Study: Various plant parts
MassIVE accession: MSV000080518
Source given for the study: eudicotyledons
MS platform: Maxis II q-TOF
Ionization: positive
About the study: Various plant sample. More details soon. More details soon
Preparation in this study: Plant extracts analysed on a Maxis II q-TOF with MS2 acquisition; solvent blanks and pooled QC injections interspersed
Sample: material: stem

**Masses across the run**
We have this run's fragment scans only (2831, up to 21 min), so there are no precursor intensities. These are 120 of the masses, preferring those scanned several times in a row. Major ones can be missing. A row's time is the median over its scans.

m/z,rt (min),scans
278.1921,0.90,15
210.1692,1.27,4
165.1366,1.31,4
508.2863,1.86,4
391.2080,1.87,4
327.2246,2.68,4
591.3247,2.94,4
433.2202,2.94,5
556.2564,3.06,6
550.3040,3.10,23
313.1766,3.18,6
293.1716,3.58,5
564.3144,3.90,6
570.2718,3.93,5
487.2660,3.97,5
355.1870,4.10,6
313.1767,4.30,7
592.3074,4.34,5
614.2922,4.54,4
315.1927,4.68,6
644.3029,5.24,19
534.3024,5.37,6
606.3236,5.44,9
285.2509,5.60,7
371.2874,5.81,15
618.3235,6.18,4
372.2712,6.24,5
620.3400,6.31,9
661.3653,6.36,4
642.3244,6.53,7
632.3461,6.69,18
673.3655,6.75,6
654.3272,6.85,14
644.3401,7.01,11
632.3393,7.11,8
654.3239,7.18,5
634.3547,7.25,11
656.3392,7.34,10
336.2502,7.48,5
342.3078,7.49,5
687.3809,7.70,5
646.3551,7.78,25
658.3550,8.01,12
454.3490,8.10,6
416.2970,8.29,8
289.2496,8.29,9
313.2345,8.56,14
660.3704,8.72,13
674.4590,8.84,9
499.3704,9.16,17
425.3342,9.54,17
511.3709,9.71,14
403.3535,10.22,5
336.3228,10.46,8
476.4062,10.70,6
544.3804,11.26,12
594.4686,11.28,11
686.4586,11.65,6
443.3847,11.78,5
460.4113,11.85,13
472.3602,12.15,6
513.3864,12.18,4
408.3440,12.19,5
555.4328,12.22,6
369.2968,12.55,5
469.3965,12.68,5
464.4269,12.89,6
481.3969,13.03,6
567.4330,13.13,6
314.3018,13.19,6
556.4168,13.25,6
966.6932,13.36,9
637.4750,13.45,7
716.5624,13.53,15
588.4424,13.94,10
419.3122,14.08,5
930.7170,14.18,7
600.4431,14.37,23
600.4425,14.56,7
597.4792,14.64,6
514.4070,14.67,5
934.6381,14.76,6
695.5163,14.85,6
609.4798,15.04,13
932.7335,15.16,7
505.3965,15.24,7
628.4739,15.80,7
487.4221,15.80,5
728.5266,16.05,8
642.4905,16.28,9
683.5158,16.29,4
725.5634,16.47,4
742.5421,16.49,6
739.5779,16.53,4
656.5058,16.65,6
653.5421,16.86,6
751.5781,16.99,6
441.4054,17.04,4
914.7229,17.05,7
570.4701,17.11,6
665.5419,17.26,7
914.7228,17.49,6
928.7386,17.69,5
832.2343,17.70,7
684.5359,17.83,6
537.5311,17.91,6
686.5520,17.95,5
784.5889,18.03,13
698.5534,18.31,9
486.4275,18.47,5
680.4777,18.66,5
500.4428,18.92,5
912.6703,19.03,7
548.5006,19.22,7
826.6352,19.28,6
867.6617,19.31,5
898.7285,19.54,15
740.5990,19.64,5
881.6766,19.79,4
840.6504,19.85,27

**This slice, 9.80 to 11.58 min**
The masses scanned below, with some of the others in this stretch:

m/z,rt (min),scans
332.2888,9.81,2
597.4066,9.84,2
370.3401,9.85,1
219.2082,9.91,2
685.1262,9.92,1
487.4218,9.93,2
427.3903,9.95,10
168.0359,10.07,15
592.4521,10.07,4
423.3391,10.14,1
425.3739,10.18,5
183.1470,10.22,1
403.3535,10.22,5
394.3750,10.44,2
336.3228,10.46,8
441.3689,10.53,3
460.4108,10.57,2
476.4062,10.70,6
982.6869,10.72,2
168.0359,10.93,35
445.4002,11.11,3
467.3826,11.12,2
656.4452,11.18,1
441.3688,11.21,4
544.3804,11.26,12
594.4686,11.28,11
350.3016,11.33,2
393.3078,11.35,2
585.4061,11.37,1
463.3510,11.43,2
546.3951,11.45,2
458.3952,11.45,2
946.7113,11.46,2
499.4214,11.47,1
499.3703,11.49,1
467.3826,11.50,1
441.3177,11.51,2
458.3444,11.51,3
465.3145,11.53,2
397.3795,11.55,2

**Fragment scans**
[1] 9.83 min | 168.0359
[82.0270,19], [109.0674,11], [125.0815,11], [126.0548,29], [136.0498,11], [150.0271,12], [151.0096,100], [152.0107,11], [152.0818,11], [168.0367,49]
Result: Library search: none. Ranked ion formulas (unconfirmed): C4H7N3NaO3+ 0.09. Mass differences fit NH3 to 151.0096.

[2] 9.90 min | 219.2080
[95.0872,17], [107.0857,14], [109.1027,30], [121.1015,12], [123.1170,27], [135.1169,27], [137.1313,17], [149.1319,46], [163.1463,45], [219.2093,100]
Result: Ion formula C16H27+; adduct and structure open.
Annotated peaks:
  95.0872 = C7H11+
  107.0857 = C8H11+
  109.1027 = C8H13+
  121.1015 = C9H13+
  123.1170 = C9H15+
  135.1169 = C10H15+
  137.1313 = C10H17+
  149.1319 = C11H17+
  163.1463 = C12H19+
  219.2093 = precursor

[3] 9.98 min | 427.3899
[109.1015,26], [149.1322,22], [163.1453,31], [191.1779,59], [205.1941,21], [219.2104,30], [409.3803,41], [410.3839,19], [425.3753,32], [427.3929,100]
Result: Ion formula C30H51O+; adduct and structure open.
Annotated peaks:
  109.1015 = C8H13+
  149.1322 = C11H17+
  191.1779 = C14H23+
  205.1941 = C15H25+
  219.2104 = C16H27+
  409.3803 = C30H49+
  427.3929 = precursor

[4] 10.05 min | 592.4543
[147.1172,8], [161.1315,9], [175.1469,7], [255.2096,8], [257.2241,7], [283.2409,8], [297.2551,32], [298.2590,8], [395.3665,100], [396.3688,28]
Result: [M+NH4]+ of C35H58O6. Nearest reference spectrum Stigmasterol glucoside, CCC(C=CC(C)C1CCC2C3CC=C4CC(OC5OC(CO)C(O)C(O)C5O)CCC4(C)C3CCC12C)C(C)C; the fit is partial, so an isomer is as likely.
Annotated peaks:
  147.1172 = C11H15+
  161.1315 = C12H17+
  175.1469 = C13H19+
  255.2096 = C19H27+
  257.2241 = C19H29+
  283.2409 = C21H31+
  297.2551 = C22H33+
  395.3665 = C29H47+

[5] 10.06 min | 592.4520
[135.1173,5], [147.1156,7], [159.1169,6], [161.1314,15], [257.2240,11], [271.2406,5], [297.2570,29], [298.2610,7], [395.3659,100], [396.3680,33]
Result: Stigmasterol glucoside, CCC(C=CC(C)C1CCC2C3CC=C4CC(OC5OC(CO)C(O)C(O)C5O)CCC4(C)C3CCC12C)C(C)C or a close isomer (C35H58O6, [M+NH4]+).
Annotated peaks:
  135.1173 = C10H15+
  147.1156 = C11H15+
  159.1169 = C12H15+
  161.1314 = C12H17+
  257.2240 = C19H29+
  271.2406 = C20H31+
  297.2570 = C22H33+
  395.3659 = C29H47+
Structure candidates for C35H58O6 [M+NH4]+, most likely first:
  0.42 Stigmasterol glucoside, CCC(C=CC(C)C1CCC2C3CC=C4CC(OC5OC(CO)C(O)C(O)C5O)CCC4(C)C3CCC12C)C(C)C
  0.58 other

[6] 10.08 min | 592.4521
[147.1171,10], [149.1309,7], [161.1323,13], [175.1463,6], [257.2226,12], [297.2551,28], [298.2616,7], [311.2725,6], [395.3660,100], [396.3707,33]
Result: C35H58O6, [M+NH4]+: Stigmasterol glucoside or an isomer (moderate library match). CCC(C=CC(C)C1CCC2C3CC=C4CC(OC5OC(CO)C(O)C(O)C5O)CCC4(C)C3CCC12C)C(C)C.
Annotated peaks:
  147.1171 = C11H15+
  149.1309 = C11H17+
  161.1323 = C12H17+
  175.1463 = C13H19+
  297.2551 = C22H33+
  311.2725 = C23H35+
  395.3660 = C29H47+

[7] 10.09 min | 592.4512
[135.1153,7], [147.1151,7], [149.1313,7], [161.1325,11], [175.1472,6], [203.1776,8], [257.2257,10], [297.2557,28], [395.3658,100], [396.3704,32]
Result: Stigmasterol glucoside, CCC(C=CC(C)C1CCC2C3CC=C4CC(OC5OC(CO)C(O)C(O)C5O)CCC4(C)C3CCC12C)C(C)C or a close isomer (C35H58O6, [M+NH4]+).
Annotated peaks:
  135.1153 = C10H15+
  147.1151 = C11H15+
  149.1313 = C11H17+
  161.1325 = C12H17+
  175.1472 = C13H19+
  203.1776 = C15H23+
  257.2257 = C19H29+
  297.2557 = C22H33+
  395.3658 = C29H47+
Structure candidates for C35H58O6 [M+NH4]+, most likely first:
  0.42 Stigmasterol glucoside, CCC(C=CC(C)C1CCC2C3CC=C4CC(OC5OC(CO)C(O)C(O)C5O)CCC4(C)C3CCC12C)C(C)C
  0.58 other

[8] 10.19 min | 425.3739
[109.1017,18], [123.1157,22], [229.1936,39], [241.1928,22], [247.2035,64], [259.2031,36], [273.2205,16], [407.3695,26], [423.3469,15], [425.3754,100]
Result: Ion formula C30H49O+; adduct and structure open.
Annotated peaks:
  109.1017 = C8H13+
  123.1157 = C9H15+
  229.1936 = C17H25+
  241.1928 = C18H25+
  247.2035 = C17H27O+
  259.2031 = C18H27O+
  273.2205 = C19H29O+
  407.3695 = C30H47+
  425.3754 = precursor

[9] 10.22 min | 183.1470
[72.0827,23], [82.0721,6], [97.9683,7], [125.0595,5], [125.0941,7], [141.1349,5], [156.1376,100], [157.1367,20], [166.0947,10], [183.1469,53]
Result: C10H19N2O+; most likely C10H18N2O as [M+H]+. No structure assigned.
Annotated peaks:
  125.0941 = C8H13O+
  156.1376 = C9H18NO+
  183.1469 = precursor
Structure candidates, most likely first:
  0.08 N-(1-cyano-2-methylpropyl)-3-methylbutanamide, CC(C)CC(=O)NC(C#N)C(C)C as [M+H]+
  0.04 Valrocemide, CCCC(CCC)C(=O)NCC(N)=O as [M+H-H2O]+
  0.04 N-(1-cyano-2-methylpropyl)-2,2-dimethylpropanamide, CC(C)C(C#N)NC(=O)C(C)(C)C as [M+H]+
  0.84 other

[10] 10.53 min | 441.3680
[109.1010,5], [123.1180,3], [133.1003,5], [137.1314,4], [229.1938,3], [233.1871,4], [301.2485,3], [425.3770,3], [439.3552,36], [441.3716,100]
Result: Tentative composition C30H49O2+. A better scan would help confirm this.

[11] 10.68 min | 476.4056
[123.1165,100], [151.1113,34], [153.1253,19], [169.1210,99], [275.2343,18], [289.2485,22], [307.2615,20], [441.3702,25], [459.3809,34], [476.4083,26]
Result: Tentative composition C30H54NO3+.
Annotated peaks:
  123.1165 = C9H15+
  151.1113 = C10H15O+
  153.1253 = C10H17O+
  169.1210 = C10H17O2+
  275.2343 = C19H31O+
  307.2615 = C20H35O2+
  441.3702 = C30H49O2+
  459.3809 = C30H51O3+
  476.4083 = precursor

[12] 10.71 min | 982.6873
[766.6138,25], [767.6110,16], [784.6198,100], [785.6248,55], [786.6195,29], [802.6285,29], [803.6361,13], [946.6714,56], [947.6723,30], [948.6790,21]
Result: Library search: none. No confident formula. Mass differences fit 2 H2O to 946.6714, C6H12O6 to 802.6285.

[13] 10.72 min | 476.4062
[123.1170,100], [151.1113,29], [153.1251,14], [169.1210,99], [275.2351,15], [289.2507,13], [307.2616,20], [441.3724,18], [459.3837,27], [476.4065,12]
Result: Tentative composition C30H54NO3+.
Annotated peaks:
  123.1170 = C9H15+
  151.1113 = C10H15O+
  169.1210 = C10H17O2+
  275.2351 = C19H31O+
  289.2507 = C20H33O+
  307.2616 = C20H35O2+
  441.3724 = C30H49O2+
  459.3837 = C30H51O3+
  476.4065 = precursor

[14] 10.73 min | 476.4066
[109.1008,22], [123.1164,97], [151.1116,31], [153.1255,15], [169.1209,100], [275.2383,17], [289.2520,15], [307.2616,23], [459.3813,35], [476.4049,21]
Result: Tentative composition C30H54NO3+.
Annotated peaks:
  109.1008 = C8H13+
  123.1164 = C9H15+
  151.1116 = C10H15O+
  153.1255 = C10H17O+
  169.1209 = C10H17O2+
  275.2383 = C19H31O+
  289.2520 = C20H33O+
  307.2616 = C20H35O2+
  459.3813 = C30H51O3+
  476.4049 = precursor

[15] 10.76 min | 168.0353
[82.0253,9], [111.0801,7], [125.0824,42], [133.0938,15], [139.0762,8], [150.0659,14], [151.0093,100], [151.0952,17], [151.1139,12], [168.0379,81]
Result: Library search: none. No confident formula. Mass differences fit NH3 to 151.0093.

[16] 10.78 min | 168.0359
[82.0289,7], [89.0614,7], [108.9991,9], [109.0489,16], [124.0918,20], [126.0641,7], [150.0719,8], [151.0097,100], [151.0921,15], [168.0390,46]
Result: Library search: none. Ranked ion formulas (unconfirmed): C4H7N3NaO3+ 0.19. Mass differences fit NH3 to 151.0097. Fragments with one fitting formula: 89.0614 C4H9O2+.

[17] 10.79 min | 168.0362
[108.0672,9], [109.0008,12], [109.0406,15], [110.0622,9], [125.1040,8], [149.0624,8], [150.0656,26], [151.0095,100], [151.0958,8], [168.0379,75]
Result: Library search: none. Ranked ion formulas (unconfirmed): C4H7N3NaO3+ 0.13. Mass differences fit NH3 to 151.0095.

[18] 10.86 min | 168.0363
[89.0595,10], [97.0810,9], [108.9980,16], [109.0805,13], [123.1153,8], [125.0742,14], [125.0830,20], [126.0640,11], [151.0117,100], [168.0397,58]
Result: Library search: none. No confident formula.

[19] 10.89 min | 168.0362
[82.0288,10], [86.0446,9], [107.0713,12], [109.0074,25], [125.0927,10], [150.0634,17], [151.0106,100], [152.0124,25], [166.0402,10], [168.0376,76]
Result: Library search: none. No confident formula. Mass differences fit NH3 to 151.0106.

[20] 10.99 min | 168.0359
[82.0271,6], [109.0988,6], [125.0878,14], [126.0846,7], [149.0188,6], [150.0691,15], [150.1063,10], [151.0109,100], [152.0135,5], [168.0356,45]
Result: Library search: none. Ranked ion formulas (unconfirmed): C4H7N3NaO3+ 0.12.

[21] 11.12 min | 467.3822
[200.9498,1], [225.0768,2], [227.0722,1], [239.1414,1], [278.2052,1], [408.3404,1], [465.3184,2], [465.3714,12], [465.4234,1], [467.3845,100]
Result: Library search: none. Ranked ion formulas (unconfirmed): C27H51N2O4+ 0.12.

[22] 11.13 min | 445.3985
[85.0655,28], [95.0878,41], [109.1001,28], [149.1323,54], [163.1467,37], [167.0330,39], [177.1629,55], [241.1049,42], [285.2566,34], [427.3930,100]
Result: Tentative composition C30H53O2+. A better scan would help confirm this.
Annotated peaks:
  85.0655 = C5H9O+
  109.1001 = C8H13+
  149.1323 = C11H17+
  163.1467 = C12H19+
  177.1629 = C13H21+
  285.2566 = C21H33+
  427.3930 = C30H51O+

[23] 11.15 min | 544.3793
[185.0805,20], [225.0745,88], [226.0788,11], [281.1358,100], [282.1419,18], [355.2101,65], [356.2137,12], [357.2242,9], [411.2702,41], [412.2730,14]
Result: Tentative composition C29H54NO8+.
Annotated peaks:
  185.0805 = C9H13O4+
  225.0745 = C11H13O5+
  281.1358 = C15H21O5+
  355.2101 = C19H31O6+
  357.2242 = C19H33O6+
  411.2702 = C23H39O6+

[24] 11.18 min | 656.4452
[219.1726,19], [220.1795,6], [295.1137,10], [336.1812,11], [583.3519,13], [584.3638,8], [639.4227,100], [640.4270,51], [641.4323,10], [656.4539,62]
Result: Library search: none. Ranked ion formulas (unconfirmed): C34H62N3O9+ 0.31; C39H62NO7+ 0.10. Mass differences fit NH3 to 639.4227.

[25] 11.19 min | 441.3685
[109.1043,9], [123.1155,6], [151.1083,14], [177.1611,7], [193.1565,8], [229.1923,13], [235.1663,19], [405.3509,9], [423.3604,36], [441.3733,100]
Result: Tentative composition C30H49O2+.
Annotated peaks:
  123.1155 = C9H15+
  193.1565 = C13H21O+
  229.1923 = C17H25+
  235.1663 = C15H23O2+
  405.3509 = C30H45+
  423.3604 = C30H47O+
  441.3733 = precursor

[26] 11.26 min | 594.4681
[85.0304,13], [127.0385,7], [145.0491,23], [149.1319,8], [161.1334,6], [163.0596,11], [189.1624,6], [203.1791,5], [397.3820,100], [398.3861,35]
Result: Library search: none. No confident formula.

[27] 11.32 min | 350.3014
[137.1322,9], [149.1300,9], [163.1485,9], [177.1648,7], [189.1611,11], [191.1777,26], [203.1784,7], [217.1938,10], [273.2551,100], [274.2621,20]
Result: Ion formula C22H40NO2+; adduct and structure open. A better scan would help confirm this.
Annotated peaks:
  137.1322 = C10H17+
  163.1485 = C12H19+
  177.1648 = C13H21+
  191.1777 = C14H23+
  203.1784 = C15H23+
  217.1938 = C16H25+
  273.2551 = C20H33+

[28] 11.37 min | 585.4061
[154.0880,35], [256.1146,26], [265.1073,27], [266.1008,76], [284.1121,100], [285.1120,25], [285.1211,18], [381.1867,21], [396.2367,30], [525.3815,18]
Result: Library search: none. No confident formula. Mass differences fit C2H4O2 to 525.3815.

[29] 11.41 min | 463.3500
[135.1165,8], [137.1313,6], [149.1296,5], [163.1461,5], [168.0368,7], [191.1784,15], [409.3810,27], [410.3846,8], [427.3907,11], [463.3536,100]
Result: C30H48NaO2+; most likely C30H48O2 as [M+Na]+. No structure assigned. Another ion of the same compound would help confirm this.
Annotated peaks:
  135.1165 = C10H15+
  463.3536 = precursor

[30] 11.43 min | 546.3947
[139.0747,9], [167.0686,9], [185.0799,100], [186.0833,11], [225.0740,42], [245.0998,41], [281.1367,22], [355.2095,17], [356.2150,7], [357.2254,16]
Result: C29H56NO8+; most likely C29H52O8 as [M+NH4]+. No structure assigned.
Annotated peaks:
  139.0747 = C8H11O2+
  167.0686 = C9H11O3+
  185.0799 = C9H13O4+
  225.0740 = C11H13O5+
  245.0998 = C11H17O6+
  281.1367 = C15H21O5+
  357.2254 = C19H33O6+

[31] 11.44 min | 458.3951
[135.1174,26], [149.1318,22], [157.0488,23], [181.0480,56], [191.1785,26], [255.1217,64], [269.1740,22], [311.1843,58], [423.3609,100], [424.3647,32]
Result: Comes out with scan 29, and the two masses fit one molecule, C30H48O2, as [M+Na]+ there and [M+NH4]+ here. So this ion is probably C30H52NO2+.
Annotated peaks:
  135.1174 = C10H15+
  149.1318 = C11H17+
  191.1785 = C14H23+
  423.3609 = C30H47O+

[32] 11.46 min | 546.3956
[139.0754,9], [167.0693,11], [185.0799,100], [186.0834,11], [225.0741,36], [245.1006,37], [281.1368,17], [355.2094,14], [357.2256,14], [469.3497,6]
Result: C29H56NO8+; most likely C29H52O8 as [M+NH4]+. No structure assigned.
Annotated peaks:
  139.0754 = C8H11O2+
  167.0693 = C9H11O3+
  185.0799 = C9H13O4+
  225.0741 = C11H13O5+
  245.1006 = C11H17O6+
  281.1368 = C15H21O5+
  357.2256 = C19H33O6+
  469.3497 = C27H49O6+

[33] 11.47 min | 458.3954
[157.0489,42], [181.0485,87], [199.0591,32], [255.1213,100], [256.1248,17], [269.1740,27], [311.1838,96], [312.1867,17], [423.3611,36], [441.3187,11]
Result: Elutes with scan 29, and the two masses fit one molecule, C30H48O2, as [M+Na]+ there and [M+NH4]+ here. The ion is then C30H52NO2+.

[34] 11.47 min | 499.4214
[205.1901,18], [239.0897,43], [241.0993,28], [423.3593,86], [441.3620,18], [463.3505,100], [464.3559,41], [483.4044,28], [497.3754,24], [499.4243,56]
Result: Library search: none. No confident formula.

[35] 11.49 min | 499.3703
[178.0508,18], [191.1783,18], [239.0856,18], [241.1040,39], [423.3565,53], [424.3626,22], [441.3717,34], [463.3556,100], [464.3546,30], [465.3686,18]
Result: Tentative composition C30H52NaO4+. Another ion of the same compound would help confirm this.

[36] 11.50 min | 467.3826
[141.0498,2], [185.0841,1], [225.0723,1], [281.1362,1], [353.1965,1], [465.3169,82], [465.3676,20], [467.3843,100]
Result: Tentative composition C30H52NaO2+. Another ion of the same compound would help confirm this.

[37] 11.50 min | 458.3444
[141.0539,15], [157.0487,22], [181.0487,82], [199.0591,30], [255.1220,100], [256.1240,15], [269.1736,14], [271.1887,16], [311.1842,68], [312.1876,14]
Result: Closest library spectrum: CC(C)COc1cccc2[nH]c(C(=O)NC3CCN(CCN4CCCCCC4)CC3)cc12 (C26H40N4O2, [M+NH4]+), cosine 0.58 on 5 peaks; too weak to name it. No confident formula.

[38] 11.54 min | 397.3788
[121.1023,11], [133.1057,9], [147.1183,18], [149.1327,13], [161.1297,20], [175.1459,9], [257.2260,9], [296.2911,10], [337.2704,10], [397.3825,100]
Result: Tentative composition C29H49+. A better scan would help confirm this.
Annotated peaks:
  121.1023 = C9H13+
  147.1183 = C11H15+
  149.1327 = C11H17+
  175.1459 = C13H19+
  257.2260 = C19H29+
  397.3825 = precursor

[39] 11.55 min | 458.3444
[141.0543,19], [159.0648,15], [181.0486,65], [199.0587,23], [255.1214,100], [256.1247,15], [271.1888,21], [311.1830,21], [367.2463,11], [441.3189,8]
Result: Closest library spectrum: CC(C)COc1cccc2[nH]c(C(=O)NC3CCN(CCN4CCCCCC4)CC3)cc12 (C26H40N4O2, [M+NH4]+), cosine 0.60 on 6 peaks; too weak to name it. No confident formula.

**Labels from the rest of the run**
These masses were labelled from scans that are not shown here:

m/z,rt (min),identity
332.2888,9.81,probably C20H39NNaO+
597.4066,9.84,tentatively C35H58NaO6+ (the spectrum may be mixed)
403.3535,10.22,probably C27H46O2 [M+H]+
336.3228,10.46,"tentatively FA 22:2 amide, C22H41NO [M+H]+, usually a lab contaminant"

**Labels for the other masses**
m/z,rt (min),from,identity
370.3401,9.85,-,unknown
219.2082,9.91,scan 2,C16H27+
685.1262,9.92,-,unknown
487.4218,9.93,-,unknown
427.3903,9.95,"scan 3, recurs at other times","C30H51O+ (perhaps background, or a peak's tail)"
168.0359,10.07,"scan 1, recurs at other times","unknown (perhaps background, or a peak's tail)"
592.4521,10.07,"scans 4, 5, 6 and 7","Stigmasterol glucoside or an isomer, C35H58O6 [M+NH4]+"
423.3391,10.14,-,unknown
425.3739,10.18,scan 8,C30H49O+
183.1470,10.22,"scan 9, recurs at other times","probably C10H18N2O [M+H]+ (perhaps background, or a peak's tail)"
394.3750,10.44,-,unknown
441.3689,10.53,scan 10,tentatively C30H49O2+
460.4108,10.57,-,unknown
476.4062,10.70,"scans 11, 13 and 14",tentatively C30H54NO3+
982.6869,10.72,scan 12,unknown
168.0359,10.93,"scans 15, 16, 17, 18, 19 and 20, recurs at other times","unknown (perhaps background, or a peak's tail)"
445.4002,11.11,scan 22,tentatively C30H53O2+
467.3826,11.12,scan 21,unknown
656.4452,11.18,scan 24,unknown
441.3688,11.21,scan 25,tentatively C30H49O2+
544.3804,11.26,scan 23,tentatively C29H54NO8+
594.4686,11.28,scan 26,unknown
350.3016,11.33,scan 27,probably C22H40NO2+
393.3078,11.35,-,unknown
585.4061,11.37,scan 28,unknown
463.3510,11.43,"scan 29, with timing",probably [M+Na]+ of the molecule that gives 458.3952 (C30H48O2)
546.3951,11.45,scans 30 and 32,probably C29H52O8 [M+NH4]+
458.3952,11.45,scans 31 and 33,probably C30H48O2 [M+NH4]+
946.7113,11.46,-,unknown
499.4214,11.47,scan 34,unknown
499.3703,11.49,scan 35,tentatively C30H52NaO4+
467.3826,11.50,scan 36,tentatively C30H52NaO2+
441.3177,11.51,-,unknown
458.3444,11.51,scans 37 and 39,unknown
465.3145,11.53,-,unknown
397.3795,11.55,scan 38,tentatively C29H49+

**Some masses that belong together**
- At 11.45 min, 2 masses probably come from one molecule, C30H48O2: 458.3952 [M+NH4]+ and 463.3510 [M+Na]+.